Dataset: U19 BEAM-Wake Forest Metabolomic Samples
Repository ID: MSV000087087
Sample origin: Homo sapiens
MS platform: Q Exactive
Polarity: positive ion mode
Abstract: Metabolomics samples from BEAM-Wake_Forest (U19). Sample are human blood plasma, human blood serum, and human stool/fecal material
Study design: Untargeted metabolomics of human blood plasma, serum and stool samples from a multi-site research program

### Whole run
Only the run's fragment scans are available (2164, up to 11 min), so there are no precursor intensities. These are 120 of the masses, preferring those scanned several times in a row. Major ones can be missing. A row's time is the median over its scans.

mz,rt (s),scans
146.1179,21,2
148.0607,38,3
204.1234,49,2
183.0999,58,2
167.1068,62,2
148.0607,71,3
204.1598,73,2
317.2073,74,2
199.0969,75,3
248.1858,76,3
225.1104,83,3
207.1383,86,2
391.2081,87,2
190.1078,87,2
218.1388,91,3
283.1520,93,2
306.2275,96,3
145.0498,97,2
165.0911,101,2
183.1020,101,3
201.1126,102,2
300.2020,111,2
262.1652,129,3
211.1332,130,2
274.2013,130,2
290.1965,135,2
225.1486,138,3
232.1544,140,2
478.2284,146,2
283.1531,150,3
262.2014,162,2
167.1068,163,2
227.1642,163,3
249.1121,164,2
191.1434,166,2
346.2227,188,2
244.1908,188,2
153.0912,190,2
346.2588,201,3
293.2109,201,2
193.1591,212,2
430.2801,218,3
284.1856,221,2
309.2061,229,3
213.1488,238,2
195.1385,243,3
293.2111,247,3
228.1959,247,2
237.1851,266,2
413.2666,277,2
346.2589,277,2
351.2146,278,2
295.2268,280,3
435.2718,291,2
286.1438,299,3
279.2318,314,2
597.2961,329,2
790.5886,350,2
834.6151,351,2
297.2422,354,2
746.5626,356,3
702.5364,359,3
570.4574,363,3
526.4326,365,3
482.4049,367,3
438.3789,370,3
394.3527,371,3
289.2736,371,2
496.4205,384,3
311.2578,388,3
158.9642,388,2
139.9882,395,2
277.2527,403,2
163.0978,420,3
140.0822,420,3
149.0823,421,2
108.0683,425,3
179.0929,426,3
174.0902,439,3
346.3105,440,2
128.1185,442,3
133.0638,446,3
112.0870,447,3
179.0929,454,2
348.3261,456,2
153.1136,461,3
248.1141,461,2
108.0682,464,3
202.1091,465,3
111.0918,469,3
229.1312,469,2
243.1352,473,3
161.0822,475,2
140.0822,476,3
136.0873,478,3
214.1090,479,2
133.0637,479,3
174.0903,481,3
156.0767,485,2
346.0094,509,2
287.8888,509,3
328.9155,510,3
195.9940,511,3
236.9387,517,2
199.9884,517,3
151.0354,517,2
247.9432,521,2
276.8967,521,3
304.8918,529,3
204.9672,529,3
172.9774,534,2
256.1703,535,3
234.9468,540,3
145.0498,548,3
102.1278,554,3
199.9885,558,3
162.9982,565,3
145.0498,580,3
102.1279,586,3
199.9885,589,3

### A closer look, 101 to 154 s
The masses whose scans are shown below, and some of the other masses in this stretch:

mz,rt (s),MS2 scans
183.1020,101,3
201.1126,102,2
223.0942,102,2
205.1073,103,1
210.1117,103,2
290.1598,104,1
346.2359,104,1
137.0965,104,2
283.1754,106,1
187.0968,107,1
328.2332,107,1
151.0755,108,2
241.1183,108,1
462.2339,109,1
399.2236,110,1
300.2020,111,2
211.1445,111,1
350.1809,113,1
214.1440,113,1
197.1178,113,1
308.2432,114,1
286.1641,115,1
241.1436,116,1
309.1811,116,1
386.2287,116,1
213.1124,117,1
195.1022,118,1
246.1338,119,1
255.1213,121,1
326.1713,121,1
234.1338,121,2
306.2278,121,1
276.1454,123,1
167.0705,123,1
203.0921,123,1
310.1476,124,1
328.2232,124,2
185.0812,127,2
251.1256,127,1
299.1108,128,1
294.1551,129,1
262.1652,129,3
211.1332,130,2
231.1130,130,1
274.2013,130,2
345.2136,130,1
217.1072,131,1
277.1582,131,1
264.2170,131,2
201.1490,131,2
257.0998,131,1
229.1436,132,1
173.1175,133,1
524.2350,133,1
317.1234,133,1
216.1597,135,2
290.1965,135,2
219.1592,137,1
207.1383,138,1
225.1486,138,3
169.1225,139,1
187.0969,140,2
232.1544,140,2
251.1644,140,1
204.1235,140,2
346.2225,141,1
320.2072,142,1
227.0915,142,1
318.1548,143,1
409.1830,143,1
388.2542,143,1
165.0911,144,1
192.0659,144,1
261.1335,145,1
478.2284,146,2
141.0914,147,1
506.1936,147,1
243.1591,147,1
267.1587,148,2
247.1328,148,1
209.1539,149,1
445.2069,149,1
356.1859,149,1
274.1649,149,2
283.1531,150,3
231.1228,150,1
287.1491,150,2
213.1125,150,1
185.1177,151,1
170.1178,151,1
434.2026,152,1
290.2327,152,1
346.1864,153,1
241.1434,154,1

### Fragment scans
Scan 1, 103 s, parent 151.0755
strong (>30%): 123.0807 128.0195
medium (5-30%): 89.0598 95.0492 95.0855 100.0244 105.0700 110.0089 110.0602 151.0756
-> The ion is C9H11O2+. Estimated probability 0.96.
Fragment ions:
- 95.0492 C6H7O+ loss of C3H4O
- 95.0855 C7H11+ loss of C2O2
- 105.0700 C8H9+ loss of CH2O2
- 123.0807 C8H11O+ loss of CO
- 151.0756 C9H11O2+ precursor

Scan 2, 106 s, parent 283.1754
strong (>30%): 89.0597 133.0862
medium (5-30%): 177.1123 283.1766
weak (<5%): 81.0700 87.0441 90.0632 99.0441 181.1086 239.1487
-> C12H26O7, [M+H]+: Hexaethylene glycol or an isomer (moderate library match). OCCOCCOCCOCCOCCOCCO. Compound class: Organic oxygen compounds / Organooxygen compounds.
Fragment ions:
- 87.0441 C4H7O2+
- 89.0597 C4H9O2+
- 133.0862 C6H13O3+
- 177.1123 C8H17O4+
- 239.1487 C10H23O6+ loss of C2H4O
- 283.1766 C12H27O7+ precursor

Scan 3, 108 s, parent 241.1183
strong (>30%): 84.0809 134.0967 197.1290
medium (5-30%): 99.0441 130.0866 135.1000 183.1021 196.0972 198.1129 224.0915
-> The ion is C11H17N2O4+. Estimated probability 0.99.
Fragment ions:
- 84.0809 C5H10N+
- 99.0441 C5H7O2+
- 130.0866 C6H12NO2+
- 134.0967 C9H12N+
- 183.1021 C10H15O3+ loss of CH2N2O
- 196.0972 C10H14NO3+ loss of CH3NO
- 197.1290 C10H17N2O2+ loss of CO2
- 198.1129 C10H16NO3+ loss of HNCO
- 224.0915 C11H14NO4+ loss of NH3

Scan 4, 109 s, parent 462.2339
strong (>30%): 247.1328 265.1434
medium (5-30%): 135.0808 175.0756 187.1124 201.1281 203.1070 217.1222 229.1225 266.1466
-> Likely formula C21H32O10 ([M+NH4]+, ion C21H36NO10+). Estimated probability 0.99. Likely class: Prenol lipids.
Possible structures for C21H32O10 [M+NH4]+ (probability):
- dihydrophaseic acid 4-O-glucoside, CC(C=CC1(O)C2(C)COC1(C)CC(OC1OC(CO)C(O)C(O)C1O)C2)=CC(=O)O 0.27
- CC1C2(OC3OC(CO)C(O)C(O)C3O)CC34CC(=O)OC3(CC(O)C4C)C1(C)CO2 0.05
- other 0.68
Fragment ions:
- 135.0808 C9H11O+
- 175.0756 C11H11O2+
- 187.1124 C13H15O+
- 201.1281 C14H17O+
- 203.1070 C13H15O2+
- 217.1222 C14H17O2+
- 229.1225 C15H17O2+
- 247.1328 C15H19O3+
- 265.1434 C15H21O4+

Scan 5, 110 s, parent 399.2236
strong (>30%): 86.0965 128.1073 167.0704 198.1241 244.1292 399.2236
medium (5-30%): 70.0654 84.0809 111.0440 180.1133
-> Likely formula C18H30N4O6 ([M+H]+, ion C18H31N4O6+). Estimated probability 0.74.
Fragment ions:
- 70.0654 C4H8N+
- 84.0809 C5H10N+
- 86.0965 C5H12N+
- 111.0440 C6H7O2+
- 128.1073 C7H14NO+
- 167.0704 C9H11O3+
- 180.1133 C9H14N3O+
- 198.1241 C9H16N3O2+
- 244.1292 C10H18N3O4+
- 399.2236 C18H31N4O6+ precursor

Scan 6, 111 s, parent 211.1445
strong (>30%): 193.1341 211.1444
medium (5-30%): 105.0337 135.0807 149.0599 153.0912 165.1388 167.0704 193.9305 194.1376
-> The ion is C11H19N2O2+. Estimated probability 0.94.
Fragment ions:
- 105.0337 C7H5O+
- 135.0807 C9H11O+ loss of C2H8N2O
- 153.0912 C9H13O2+ loss of C2H6N2
- 165.1388 C10H17N2+ loss of CH2O2
- 193.1341 C11H17N2O+ loss of H2O
- 211.1444 C11H19N2O2+ precursor

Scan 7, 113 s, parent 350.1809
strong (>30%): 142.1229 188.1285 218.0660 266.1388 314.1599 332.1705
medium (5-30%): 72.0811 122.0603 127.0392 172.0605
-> Likely formula C15H27NO8 ([M+H]+, ion C15H28NO8+). Estimated probability 1.00.
Fragment ions:
- 72.0811 C4H10N+
- 122.0603 C7H8NO+
- 127.0392 C6H7O3+
- 142.1229 C8H16NO+
- 172.0605 C7H10NO4+
- 188.1285 C9H18NO3+
- 218.0660 C8H12NO6+
- 266.1388 C14H20NO4+
- 314.1599 C15H24NO6+ loss of 2 H2O
- 332.1705 C15H26NO7+ loss of H2O

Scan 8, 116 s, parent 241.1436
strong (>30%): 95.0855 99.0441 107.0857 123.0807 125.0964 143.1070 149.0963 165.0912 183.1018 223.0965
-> C13H21O4+ fits the precursor's mass; [M+H]+ of C13H20O4. Structure not assigned.
Fragment ions:
- 95.0855 C7H11+
- 99.0441 C5H7O2+
- 107.0857 C8H11+
- 123.0807 C8H11O+
- 125.0964 C8H13O+
- 143.1070 C8H15O2+ loss of C5H6O2
- 149.0963 C10H13O+ loss of C3H8O3
- 165.0912 C10H13O2+ loss of C3H8O2
- 183.1018 C10H15O3+ loss of C3H6O

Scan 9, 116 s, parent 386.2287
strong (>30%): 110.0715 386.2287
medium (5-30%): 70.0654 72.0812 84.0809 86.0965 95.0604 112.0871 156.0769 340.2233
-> Ion formula probably C18H32N3O6+. Estimated probability 0.89. Likely class: Carboxylic acids and derivatives.
Fragment ions:
- 70.0654 C4H8N+
- 72.0812 C4H10N+
- 84.0809 C5H10N+
- 86.0965 C5H12N+
- 95.0604 C5H7N2+
- 110.0715 C5H8N3+
- 112.0871 C5H10N3+
- 156.0769 C6H10N3O2+
- 340.2233 C17H30N3O4+ loss of CH2O2
- 386.2287 C18H32N3O6+ precursor

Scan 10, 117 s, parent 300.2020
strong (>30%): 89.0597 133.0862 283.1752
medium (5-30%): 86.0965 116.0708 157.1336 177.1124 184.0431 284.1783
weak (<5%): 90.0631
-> Comes out with scan 2, and the two masses fit one molecule, C12H26O7, as [M+H]+ there and [M+NH4]+ here. That would make the ion C12H30NO7+.
Fragment ions:
- 89.0597 C4H9O2+
- 133.0862 C6H13O3+
- 283.1752 C12H27O7+ loss of NH3

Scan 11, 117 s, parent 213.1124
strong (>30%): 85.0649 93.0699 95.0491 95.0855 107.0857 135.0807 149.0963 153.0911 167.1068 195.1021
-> Precursor ion composition C11H17O4+; no structure assigned.
Fragment ions:
- 85.0649 C5H9O+
- 93.0699 C7H9+
- 95.0491 C6H7O+
- 95.0855 C7H11+
- 107.0857 C8H11+
- 135.0807 C9H11O+ loss of C2H6O3
- 149.0963 C10H13O+ loss of CH2O2 + H2O
- 153.0911 C9H13O2+ loss of C2H4O2
- 167.1068 C10H15O2+ loss of CH2O2
- 195.1021 C11H15O3+ loss of H2O

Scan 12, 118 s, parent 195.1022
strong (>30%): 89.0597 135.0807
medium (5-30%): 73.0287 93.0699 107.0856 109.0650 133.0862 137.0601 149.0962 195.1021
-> Likely formula C11H14O3 ([M+H]+, ion C11H15O3+). Estimated probability 0.92.
Fragment ions:
- 73.0287 C3H5O2+
- 93.0699 C7H9+
- 107.0856 C8H11+ loss of C3H4O3
- 109.0650 C7H9O+ loss of C4H6O2
- 135.0807 C9H11O+ loss of C2H4O2
- 137.0601 C8H9O2+ loss of C3H6O
- 149.0962 C10H13O+ loss of CH2O2
- 195.1021 C11H15O3+ precursor

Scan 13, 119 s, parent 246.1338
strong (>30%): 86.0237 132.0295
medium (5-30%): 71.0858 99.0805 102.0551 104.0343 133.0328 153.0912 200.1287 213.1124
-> Likely formula C11H19NO5 ([M+H]+, ion C11H20NO5+). Estimated probability 0.97. Likely class: Carboxylic acids and derivatives.
Possible structures for C11H19NO5 [M+H]+ (probability):
- CCCCCC(=O)CC(NCC(=O)O)C(=O)O (in silico) 0.21
- other 0.79
Fragment ions:
- 71.0858 C5H11+
- 86.0237 C3H4NO2+
- 99.0805 C6H11O+
- 102.0551 C4H8NO2+
- 104.0343 C3H6NO3+
- 132.0295 C4H6NO4+
- 153.0912 C9H13O2+ loss of C2H7NO3
- 200.1287 C10H18NO3+ loss of CH2O2

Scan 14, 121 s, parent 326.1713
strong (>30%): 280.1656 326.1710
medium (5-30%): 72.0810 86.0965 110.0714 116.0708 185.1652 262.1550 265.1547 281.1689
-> Likely formula C15H23N3O5 ([M+H]+, ion C15H24N3O5+). Estimated probability 0.80.
Fragment ions:
- 72.0810 C4H10N+
- 86.0965 C5H12N+
- 110.0714 C5H8N3+
- 116.0708 C5H10NO2+
- 185.1652 C10H21N2O+
- 262.1550 C14H20N3O2+ loss of CH2O2 + H2O
- 265.1547 C14H21N2O3+ loss of CH3NO2
- 280.1656 C14H22N3O3+ loss of CH2O2
- 326.1710 C15H24N3O5+ precursor

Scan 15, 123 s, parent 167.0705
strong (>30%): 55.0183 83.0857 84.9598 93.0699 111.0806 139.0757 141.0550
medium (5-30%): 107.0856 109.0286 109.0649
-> The ion is C9H11O3+. Estimated probability 0.99.
Fragment ions:
- 55.0183 C3H3O+
- 83.0857 C6H11+ loss of C3O3
- 93.0699 C7H9+ loss of C2H2O3
- 109.0286 C6H5O2+ loss of C3H6O
- 109.0649 C7H9O+ loss of C2H2O2
- 111.0806 C7H11O+ loss of C2O2
- 139.0757 C8H11O2+ loss of CO
- 141.0550 C7H9O3+ loss of C2H2

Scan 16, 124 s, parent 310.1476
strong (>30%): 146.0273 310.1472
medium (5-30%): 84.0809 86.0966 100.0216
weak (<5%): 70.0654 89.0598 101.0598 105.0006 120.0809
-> Ion formula probably C16H24NO3S+. Estimated probability 0.56.
Fragment ions:
- 70.0654 C4H8N+
- 84.0809 C5H10N+
- 86.0966 C5H12N+
- 100.0216 C4H6NS+
- 101.0598 C5H9O2+
- 105.0006 C3H5O2S+
- 120.0809 C8H10N+
- 146.0273 C5H8NO2S+
- 310.1472 C16H24NO3S+ precursor

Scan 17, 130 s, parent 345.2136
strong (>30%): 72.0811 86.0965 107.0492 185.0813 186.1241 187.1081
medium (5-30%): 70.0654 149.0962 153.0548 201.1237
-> Likely formula C15H28N4O5 ([M+H]+, ion C15H29N4O5+). Estimated probability 0.91.
Fragment ions:
- 70.0654 C4H8N+
- 72.0811 C4H10N+
- 86.0965 C5H12N+
- 107.0492 C7H7O+
- 149.0962 C10H13O+
- 153.0548 C8H9O3+
- 185.0813 C9H13O4+
- 186.1241 C8H16N3O2+
- 187.1081 C8H15N2O3+
- 201.1237 C9H17N2O3+

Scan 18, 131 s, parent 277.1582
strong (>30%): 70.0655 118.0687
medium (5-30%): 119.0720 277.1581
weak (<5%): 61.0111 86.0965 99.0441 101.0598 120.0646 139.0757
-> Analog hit: Met-Leu | CSCCC(N)C(=O)NC(CC(C)C)C(=O)O | [M+H]+ | delta +14.0157 | +CH2. Formula C12H24N2O3S, [M+H]+. Reads as one more CH2 (methylated form or homolog). The formula is firmer than the structure.
Fragment ions:
- 61.0111 C2H5S+
- 70.0655 C4H8N+
- 86.0965 C5H12N+
- 118.0687 C5H12NS+
- 277.1581 C12H25N2O3S+ precursor

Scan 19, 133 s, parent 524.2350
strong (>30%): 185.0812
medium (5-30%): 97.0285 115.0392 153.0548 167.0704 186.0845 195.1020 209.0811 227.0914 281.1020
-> Level 3: related to the [M+NH4]+ ion of 2-[(3,4,5-trihydroxyoxan-2-yl)oxymethyl]-6-(3,4,5-trimethoxyphenoxy)oxane-3,4,5-triol, COc1cc(OC2OC(COC3OCC(O)C(O)C3O)C(O)C(O)C2O)cc(OC)c1OC, with +C2H4 (+28.0313 Da). So [M+NH4]+ of C22H34O13. The scaffold is a hypothesis.
Fragment ions:
- 97.0285 C5H5O2+
- 115.0392 C5H7O3+
- 153.0548 C8H9O3+
- 167.0704 C9H11O3+
- 185.0812 C9H13O4+
- 195.1020 C11H15O3+
- 209.0811 C11H13O4+
- 227.0914 C11H15O5+
- 281.1020 C14H17O6+

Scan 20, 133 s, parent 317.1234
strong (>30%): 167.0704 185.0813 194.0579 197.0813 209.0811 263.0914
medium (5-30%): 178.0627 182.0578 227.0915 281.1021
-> Level 4: C14H20O8 | [M+H]+.
Fragment ions:
- 167.0704 C9H11O3+
- 178.0627 C10H10O3+•
- 182.0578 C9H10O4+•
- 185.0813 C9H13O4+
- 194.0579 C10H10O4+•
- 197.0813 C10H13O4+
- 209.0811 C11H13O4+
- 227.0915 C11H15O5+ loss of C3H6O3
- 263.0914 C14H15O5+ loss of 3 H2O
- 281.1021 C14H17O6+ loss of 2 H2O

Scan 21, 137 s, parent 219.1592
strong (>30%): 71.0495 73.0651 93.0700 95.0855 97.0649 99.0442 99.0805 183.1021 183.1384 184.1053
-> Likely formula C11H22O4 ([M+H]+, ion C11H23O4+). Estimated probability 0.94.
Fragment ions:
- 71.0495 C4H7O+
- 73.0651 C4H9O+
- 93.0700 C7H9+
- 95.0855 C7H11+
- 97.0649 C6H9O+
- 99.0442 C5H7O2+
- 99.0805 C6H11O+
- 183.1384 C11H19O2+ loss of 2 H2O

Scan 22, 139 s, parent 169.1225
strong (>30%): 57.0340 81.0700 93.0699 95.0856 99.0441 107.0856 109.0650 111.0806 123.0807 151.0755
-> Likely formula C10H16O2 ([M+H]+, ion C10H17O2+). Estimated probability 0.93.
Fragment ions:
- 57.0340 C3H5O+
- 81.0700 C6H9+ loss of C4H8O2
- 93.0699 C7H9+ loss of C3H8O2
- 95.0856 C7H11+ loss of C3H6O2
- 99.0441 C5H7O2+ loss of C5H10
- 107.0856 C8H11+ loss of C2H6O2
- 109.0650 C7H9O+ loss of C3H8O
- 111.0806 C7H11O+ loss of C3H6O
- 123.0807 C8H11O+ loss of C2H6O

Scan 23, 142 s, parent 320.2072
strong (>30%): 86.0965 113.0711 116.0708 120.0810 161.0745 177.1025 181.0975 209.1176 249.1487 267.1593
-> Ion formula probably C15H30NO6+. This ion alone may not settle the call. Estimated probability 0.88.
Fragment ions:
- 86.0965 C5H12N+
- 116.0708 C5H10NO2+
- 120.0810 C8H10N+
- 209.1176 C12H17O3+
- 249.1487 C15H21O3+
- 267.1593 C15H23O4+ loss of 2 H2O + NH3

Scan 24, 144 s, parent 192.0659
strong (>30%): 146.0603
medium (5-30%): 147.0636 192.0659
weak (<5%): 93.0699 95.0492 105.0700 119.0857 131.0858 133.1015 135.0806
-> Likely formula C10H9NO3 ([M+H]+, ion C10H10NO3+). Estimated probability 0.99.
Possible structures for C10H9NO3 [M+H]+ (probability):
- 5-hydroxyindole-3-acetic acid, O=C(O)Cc1c[nH]c2ccc(O)cc12 0.43
- (2-oxo-2,3-dihydro-1H-indol-3-yl)acetic acid, O=C(O)CC1C(O)=Nc2ccccc21 0.12
- other 0.45
Fragment ions:
- 146.0603 C9H8NO+ loss of CH2O2
- 192.0659 C10H10NO3+ precursor

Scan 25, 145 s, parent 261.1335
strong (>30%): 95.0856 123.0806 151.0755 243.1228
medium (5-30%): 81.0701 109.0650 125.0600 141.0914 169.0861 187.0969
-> Likely formula C12H20O6 ([M+H]+, ion C12H21O6+). Estimated probability 0.81.
Fragment ions:
- 81.0701 C6H9+
- 95.0856 C7H11+
- 109.0650 C7H9O+
- 123.0806 C8H11O+
- 125.0600 C7H9O2+
- 141.0914 C8H13O2+
- 151.0755 C9H11O2+
- 169.0861 C9H13O3+ loss of C3H8O3
- 187.0969 C9H15O4+ loss of C3H6O2
- 243.1228 C12H19O5+ loss of H2O

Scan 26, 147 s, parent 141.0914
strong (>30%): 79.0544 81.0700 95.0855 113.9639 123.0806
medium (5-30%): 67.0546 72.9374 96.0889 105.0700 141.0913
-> The ion is C8H13O2+. Estimated probability 1.00.
Fragment ions:
- 67.0546 C5H7+ loss of C3H6O2
- 79.0544 C6H7+ loss of C2H6O2
- 81.0700 C6H9+ loss of C2H4O2
- 95.0855 C7H11+ loss of CH2O2
- 105.0700 C8H9+ loss of 2 H2O
- 123.0806 C8H11O+ loss of H2O
- 141.0913 C8H13O2+ precursor

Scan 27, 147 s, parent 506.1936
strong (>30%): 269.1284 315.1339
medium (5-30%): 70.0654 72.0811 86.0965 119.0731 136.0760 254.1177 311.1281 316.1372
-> Likely formula C27H27N3O7 ([M+H]+, ion C27H28N3O7+). Estimated probability 0.93. Likely class: Carboxylic acids and derivatives.
Possible structures for C27H27N3O7 [M+H]+ (probability):
- NC1Cc2ccc(O)c(c2)Oc2ccc(cc2)CC(C(=O)O)NC(=O)C(Cc2ccc(O)cc2)NC1=O (in silico) 0.14
- NC1Cc2ccc(cc2)Oc2cc(ccc2O)CC(C(=O)O)N=C(O)C(Cc2ccc(O)cc2)N=C1O (in silico) 0.03
- other 0.83
Fragment ions:
- 70.0654 C4H8N+
- 72.0811 C4H10N+
- 86.0965 C5H12N+
- 119.0731 C8H9N+•
- 136.0760 C8H10NO+
- 254.1177 C16H16NO2+
- 269.1284 C16H17N2O2+
- 311.1281 C19H19O4+
- 315.1339 C17H19N2O4+

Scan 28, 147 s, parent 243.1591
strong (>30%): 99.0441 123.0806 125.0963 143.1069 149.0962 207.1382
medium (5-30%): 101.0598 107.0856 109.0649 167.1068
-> Likely formula C13H22O4 ([M+H]+, ion C13H23O4+). Estimated probability 0.93.
Fragment ions:
- 99.0441 C5H7O2+
- 101.0598 C5H9O2+
- 107.0856 C8H11+
- 109.0649 C7H9O+
- 123.0806 C8H11O+
- 125.0963 C8H13O+
- 143.1069 C8H15O2+
- 149.0962 C10H13O+
- 167.1068 C10H15O2+ loss of C3H8O2
- 207.1382 C13H19O2+ loss of 2 H2O

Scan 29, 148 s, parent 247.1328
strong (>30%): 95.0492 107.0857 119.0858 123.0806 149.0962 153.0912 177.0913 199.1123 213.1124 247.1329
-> The ion is C15H19O3+. Estimated probability 1.00.
Fragment ions:
- 95.0492 C6H7O+
- 107.0857 C8H11+
- 119.0858 C9H11+
- 123.0806 C8H11O+
- 149.0962 C10H13O+ loss of C5H6O2
- 153.0912 C9H13O2+ loss of C6H6O
- 177.0913 C11H13O2+ loss of C4H6O
- 199.1123 C14H15O+ loss of CH4O2
- 247.1329 C15H19O3+ precursor

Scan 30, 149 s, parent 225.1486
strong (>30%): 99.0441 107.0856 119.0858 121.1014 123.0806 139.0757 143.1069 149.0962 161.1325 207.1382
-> The ion is C13H21O3+. Estimated probability 1.00.
Fragment ions:
- 99.0441 C5H7O2+
- 107.0856 C8H11+
- 119.0858 C9H11+
- 121.1014 C9H13+
- 123.0806 C8H11O+
- 139.0757 C8H11O2+ loss of C5H10O
- 143.1069 C8H15O2+ loss of C5H6O
- 149.0962 C10H13O+ loss of C3H8O2
- 161.1325 C12H17+ loss of CH2O2 + H2O
- 207.1382 C13H19O2+ loss of H2O

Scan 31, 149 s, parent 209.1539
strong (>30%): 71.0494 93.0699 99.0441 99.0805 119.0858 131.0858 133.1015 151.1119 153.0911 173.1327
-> The ion is C13H21O2+. Estimated probability 1.00.
Fragment ions:
- 71.0494 C4H7O+
- 93.0699 C7H9+
- 99.0441 C5H7O2+
- 99.0805 C6H11O+
- 119.0858 C9H11+ loss of C4H10O2
- 131.0858 C10H11+
- 133.1015 C10H13+ loss of C3H8O2
- 151.1119 C10H15O+ loss of C3H6O
- 153.0911 C9H13O2+ loss of C4H8
- 173.1327 C13H17+ loss of 2 H2O

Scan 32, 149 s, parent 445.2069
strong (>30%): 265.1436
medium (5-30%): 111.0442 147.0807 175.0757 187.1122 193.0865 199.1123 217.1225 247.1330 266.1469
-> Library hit: CC(C=CC1(O)C2(C)COC1(C)CC(OC1OC(CO)C(O)C(O)C1O)C2)=CC(=O)O; C21H32O10; [M+H]+. Stereochemistry is not determined. Class: Lipids and lipid-like molecules > Prenol lipids.
Fragment ions:
- 111.0442 C6H7O2+
- 147.0807 C10H11O+
- 175.0757 C11H11O2+
- 187.1122 C13H15O+
- 193.0865 C11H13O3+
- 199.1123 C14H15O+
- 217.1225 C14H17O2+
- 247.1330 C15H19O3+
- 265.1436 C15H21O4+

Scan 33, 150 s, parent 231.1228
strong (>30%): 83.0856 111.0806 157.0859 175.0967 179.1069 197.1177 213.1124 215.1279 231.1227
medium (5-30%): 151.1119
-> Ion C11H19O5+; neutral C11H18O5, RDBE 3; structure open.
Fragment ions:
- 83.0856 C6H11+
- 111.0806 C7H11O+
- 151.1119 C10H15O+ loss of CH4O4
- 157.0859 C8H13O3+ loss of C3H6O2
- 175.0967 C8H15O4+ loss of C3H4O
- 213.1124 C11H17O4+ loss of H2O
- 231.1227 C11H19O5+ precursor

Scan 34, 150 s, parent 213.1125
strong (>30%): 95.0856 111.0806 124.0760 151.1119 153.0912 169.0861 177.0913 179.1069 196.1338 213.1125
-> The ion is C11H17O4+. Estimated probability 0.98.
Fragment ions:
- 95.0856 C7H11+
- 111.0806 C7H11O+
- 151.1119 C10H15O+ loss of CH2O3
- 153.0912 C9H13O2+ loss of C2H4O2
- 169.0861 C9H13O3+ loss of C2H4O
- 177.0913 C11H13O2+ loss of 2 H2O
- 213.1125 C11H17O4+ precursor

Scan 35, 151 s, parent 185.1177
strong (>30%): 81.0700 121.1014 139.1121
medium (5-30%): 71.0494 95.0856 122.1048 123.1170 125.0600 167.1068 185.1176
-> Likely formula C10H16O3 ([M+H]+, ion C10H17O3+). Estimated probability 0.95.
Fragment ions:
- 71.0494 C4H7O+
- 81.0700 C6H9+
- 95.0856 C7H11+ loss of C3H6O3
- 121.1014 C9H13+ loss of CH2O2 + H2O
- 123.1170 C9H15+ loss of CH2O3
- 125.0600 C7H9O2+ loss of C3H8O
- 139.1121 C9H15O+ loss of CH2O2
- 167.1068 C10H15O2+ loss of H2O
- 185.1176 C10H17O3+ precursor

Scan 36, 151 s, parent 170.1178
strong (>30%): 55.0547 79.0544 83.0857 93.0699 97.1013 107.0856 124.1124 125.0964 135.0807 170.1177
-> The ion is C9H16NO2+. Estimated probability 1.00.
Possible structures for C9H17NO3 [M+H-H2O]+ (probability):
- 9-amino-9-oxononanoic acid, NC(=O)CCCCCCCC(=O)O 0.10
- other 0.90
Fragment ions:
- 55.0547 C4H7+
- 79.0544 C6H7+ loss of C3H9NO2
- 83.0857 C6H11+ loss of C3H5NO2
- 93.0699 C7H9+ loss of C2H7NO2
- 97.1013 C7H13+ loss of C2H3NO2
- 107.0856 C8H11+ loss of CH5NO2
- 124.1124 C8H14N+ loss of CH2O2
- 125.0964 C8H13O+ loss of CH3NO
- 135.0807 C9H11O+ loss of H2O + NH3
- 170.1177 C9H16NO2+ precursor

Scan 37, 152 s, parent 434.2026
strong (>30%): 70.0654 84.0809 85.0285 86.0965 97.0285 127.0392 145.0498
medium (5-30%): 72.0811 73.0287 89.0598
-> The ion is C19H32NO10+. Estimated probability 1.00.
Fragment ions:
- 73.0287 C3H5O2+
- 85.0285 C4H5O2+
- 89.0598 C4H9O2+
- 97.0285 C5H5O2+
- 127.0392 C6H7O3+
- 145.0498 C6H9O4+

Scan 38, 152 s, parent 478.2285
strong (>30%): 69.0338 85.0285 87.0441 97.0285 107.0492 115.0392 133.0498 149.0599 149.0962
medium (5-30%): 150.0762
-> [M+NH4]+ of C21H32O11; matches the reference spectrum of CC(CCc1ccc(O)cc1)OC1OC(COC2OCC(O)(CO)C2O)C(O)C(O)C1O. No standard was run, so an isomer is possible. Class: Fatty Acyls.
Fragment ions:
- 69.0338 C4H5O+
- 85.0285 C4H5O2+
- 87.0441 C4H7O2+
- 97.0285 C5H5O2+
- 107.0492 C7H7O+
- 115.0392 C5H7O3+
- 133.0498 C5H9O4+
- 149.0599 C9H9O2+
- 149.0962 C10H13O+
- 150.0762 C5H12NO4+

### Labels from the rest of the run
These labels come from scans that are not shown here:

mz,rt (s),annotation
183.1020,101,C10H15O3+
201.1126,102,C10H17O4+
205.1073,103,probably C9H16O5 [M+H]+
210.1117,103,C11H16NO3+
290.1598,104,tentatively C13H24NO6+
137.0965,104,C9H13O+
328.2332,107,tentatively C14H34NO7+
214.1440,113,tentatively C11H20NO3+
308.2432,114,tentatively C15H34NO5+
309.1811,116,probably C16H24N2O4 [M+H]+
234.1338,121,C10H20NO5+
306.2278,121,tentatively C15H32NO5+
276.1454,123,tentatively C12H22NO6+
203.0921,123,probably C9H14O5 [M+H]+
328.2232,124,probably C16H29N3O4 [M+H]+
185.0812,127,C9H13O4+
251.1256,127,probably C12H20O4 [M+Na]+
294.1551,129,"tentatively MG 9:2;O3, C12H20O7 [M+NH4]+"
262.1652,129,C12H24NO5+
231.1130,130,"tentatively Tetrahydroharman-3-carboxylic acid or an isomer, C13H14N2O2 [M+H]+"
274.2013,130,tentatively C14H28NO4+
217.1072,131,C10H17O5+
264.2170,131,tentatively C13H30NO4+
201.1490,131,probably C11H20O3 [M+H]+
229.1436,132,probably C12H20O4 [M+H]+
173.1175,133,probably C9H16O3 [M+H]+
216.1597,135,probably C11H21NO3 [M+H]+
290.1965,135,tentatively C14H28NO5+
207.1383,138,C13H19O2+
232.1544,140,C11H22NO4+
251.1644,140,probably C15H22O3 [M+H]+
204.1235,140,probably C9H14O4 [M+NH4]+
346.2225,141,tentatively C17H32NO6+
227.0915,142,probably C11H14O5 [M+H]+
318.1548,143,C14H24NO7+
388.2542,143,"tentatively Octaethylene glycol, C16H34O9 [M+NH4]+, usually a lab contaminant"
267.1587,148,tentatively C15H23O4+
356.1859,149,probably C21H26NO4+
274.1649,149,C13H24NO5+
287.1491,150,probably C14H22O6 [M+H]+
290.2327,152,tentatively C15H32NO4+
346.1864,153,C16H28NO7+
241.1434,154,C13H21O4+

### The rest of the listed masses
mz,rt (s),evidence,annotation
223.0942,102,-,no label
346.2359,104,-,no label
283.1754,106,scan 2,"tentatively Hexaethylene glycol or an isomer, C12H26O7 [M+H]+, usually a lab contaminant"
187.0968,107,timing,probably [M+H-H2O]+ of the molecule that gives 205.1073 (C9H16O5)
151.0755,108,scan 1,C9H11O2+
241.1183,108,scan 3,C11H17N2O4+
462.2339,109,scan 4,probably C21H32O10 [M+NH4]+
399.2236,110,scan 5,probably C18H30N4O6 [M+H]+
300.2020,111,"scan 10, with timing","probably [M+NH4]+ of the molecule that gives 283.1754 (tentatively Hexaethylene glycol or an isomer), usually a lab contaminant"
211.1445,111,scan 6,C11H19N2O2+
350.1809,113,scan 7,probably C15H27NO8 [M+H]+
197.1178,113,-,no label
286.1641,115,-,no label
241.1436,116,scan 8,probably C13H20O4 [M+H]+
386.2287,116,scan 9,tentatively C18H32N3O6+
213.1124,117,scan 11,C11H17O4+
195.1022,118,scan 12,probably C11H14O3 [M+H]+
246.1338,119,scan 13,probably C11H19NO5 [M+H]+
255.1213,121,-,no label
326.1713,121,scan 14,probably C15H23N3O5 [M+H]+
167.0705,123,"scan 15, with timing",probably [M+H-2H2O]+ of the molecule that gives 203.0921 (C9H14O5)
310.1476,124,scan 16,tentatively C16H24NO3S+
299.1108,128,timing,probably [M+Na]+ of the molecule that gives 294.1551 (tentatively MG 9:2;O3)
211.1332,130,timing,probably [M+H-H2O]+ of the molecule that gives 229.1436 (C12H20O4)
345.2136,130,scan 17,probably C15H28N4O5 [M+H]+
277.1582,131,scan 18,probably C12H24N2O3S [M+H]+
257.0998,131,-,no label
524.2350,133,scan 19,probably C22H34O13 [M+NH4]+
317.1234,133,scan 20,probably C14H20O8 [M+H]+
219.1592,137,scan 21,probably C11H22O4 [M+H]+
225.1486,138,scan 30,C13H21O3+
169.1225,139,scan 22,probably C10H16O2 [M+H]+
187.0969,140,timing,probably [M+H]+ of the molecule that gives 204.1235 (C9H14O4)
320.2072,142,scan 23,tentatively C15H30NO6+
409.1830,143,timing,"probably [M+K]+ of the molecule that gives 388.2542 (tentatively Octaethylene glycol), usually a lab contaminant"
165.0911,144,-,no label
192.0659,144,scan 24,probably C10H9NO3 [M+H]+
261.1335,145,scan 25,probably C12H20O6 [M+H]+
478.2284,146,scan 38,"putatively CC(CCc1ccc(O)cc1)OC1OC(COC2OCC(O)(CO)C2O)C(O)C(O)C1O or an isomer, C21H32O11 [M+NH4]+"
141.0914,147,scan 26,C8H13O2+
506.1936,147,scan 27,probably C27H27N3O7 [M+H]+
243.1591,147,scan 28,probably C13H22O4 [M+H]+
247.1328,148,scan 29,C15H19O3+
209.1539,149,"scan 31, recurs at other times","C13H21O2+ (perhaps background, or a peak's tail)"
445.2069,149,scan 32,"putatively CC(C=CC1(O)C2(C)COC1(C)CC(OC1OC(CO)C(O)C(O)C1O)C2)=CC(=O)O or an isomer, C21H32O10 [M+H]+"
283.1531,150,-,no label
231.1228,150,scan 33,C11H19O5+
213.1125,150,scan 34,C11H17O4+
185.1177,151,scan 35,probably C10H16O3 [M+H]+
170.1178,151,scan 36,C9H16NO2+
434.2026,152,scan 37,C19H32NO10+

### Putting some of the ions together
- At 103 s, 2 masses probably come from one molecule, C9H16O5: 205.1073 [M+H]+ and 187.0968 [M+H-H2O]+.
- At 106 s, 2 masses probably come from one molecule, tentatively Hexaethylene glycol or an isomer (C12H26O7), usually a lab contaminant: 283.1754 [M+H]+ and 300.2020 [M+NH4]+.
- At 123 s, 2 masses probably come from one molecule, C9H14O5: 203.0921 [M+H]+ and 167.0705 [M+H-2H2O]+.
- At 129 s, 2 masses probably come from one molecule, tentatively MG 9:2;O3 (C12H20O7): 294.1551 [M+NH4]+ and 299.1108 [M+Na]+.
- At 132 s, 2 masses probably come from one molecule, C12H20O4: 229.1436 [M+H]+ and 211.1332 [M+H-H2O]+.
- At 140 s, 2 masses probably come from one molecule, C9H14O4: 204.1235 [M+NH4]+ and 187.0969 [M+H]+.
- At 143 s, 2 masses probably come from one molecule, tentatively Octaethylene glycol (C16H34O9), usually a lab contaminant: 388.2542 [M+NH4]+ and 409.1830 [M+K]+.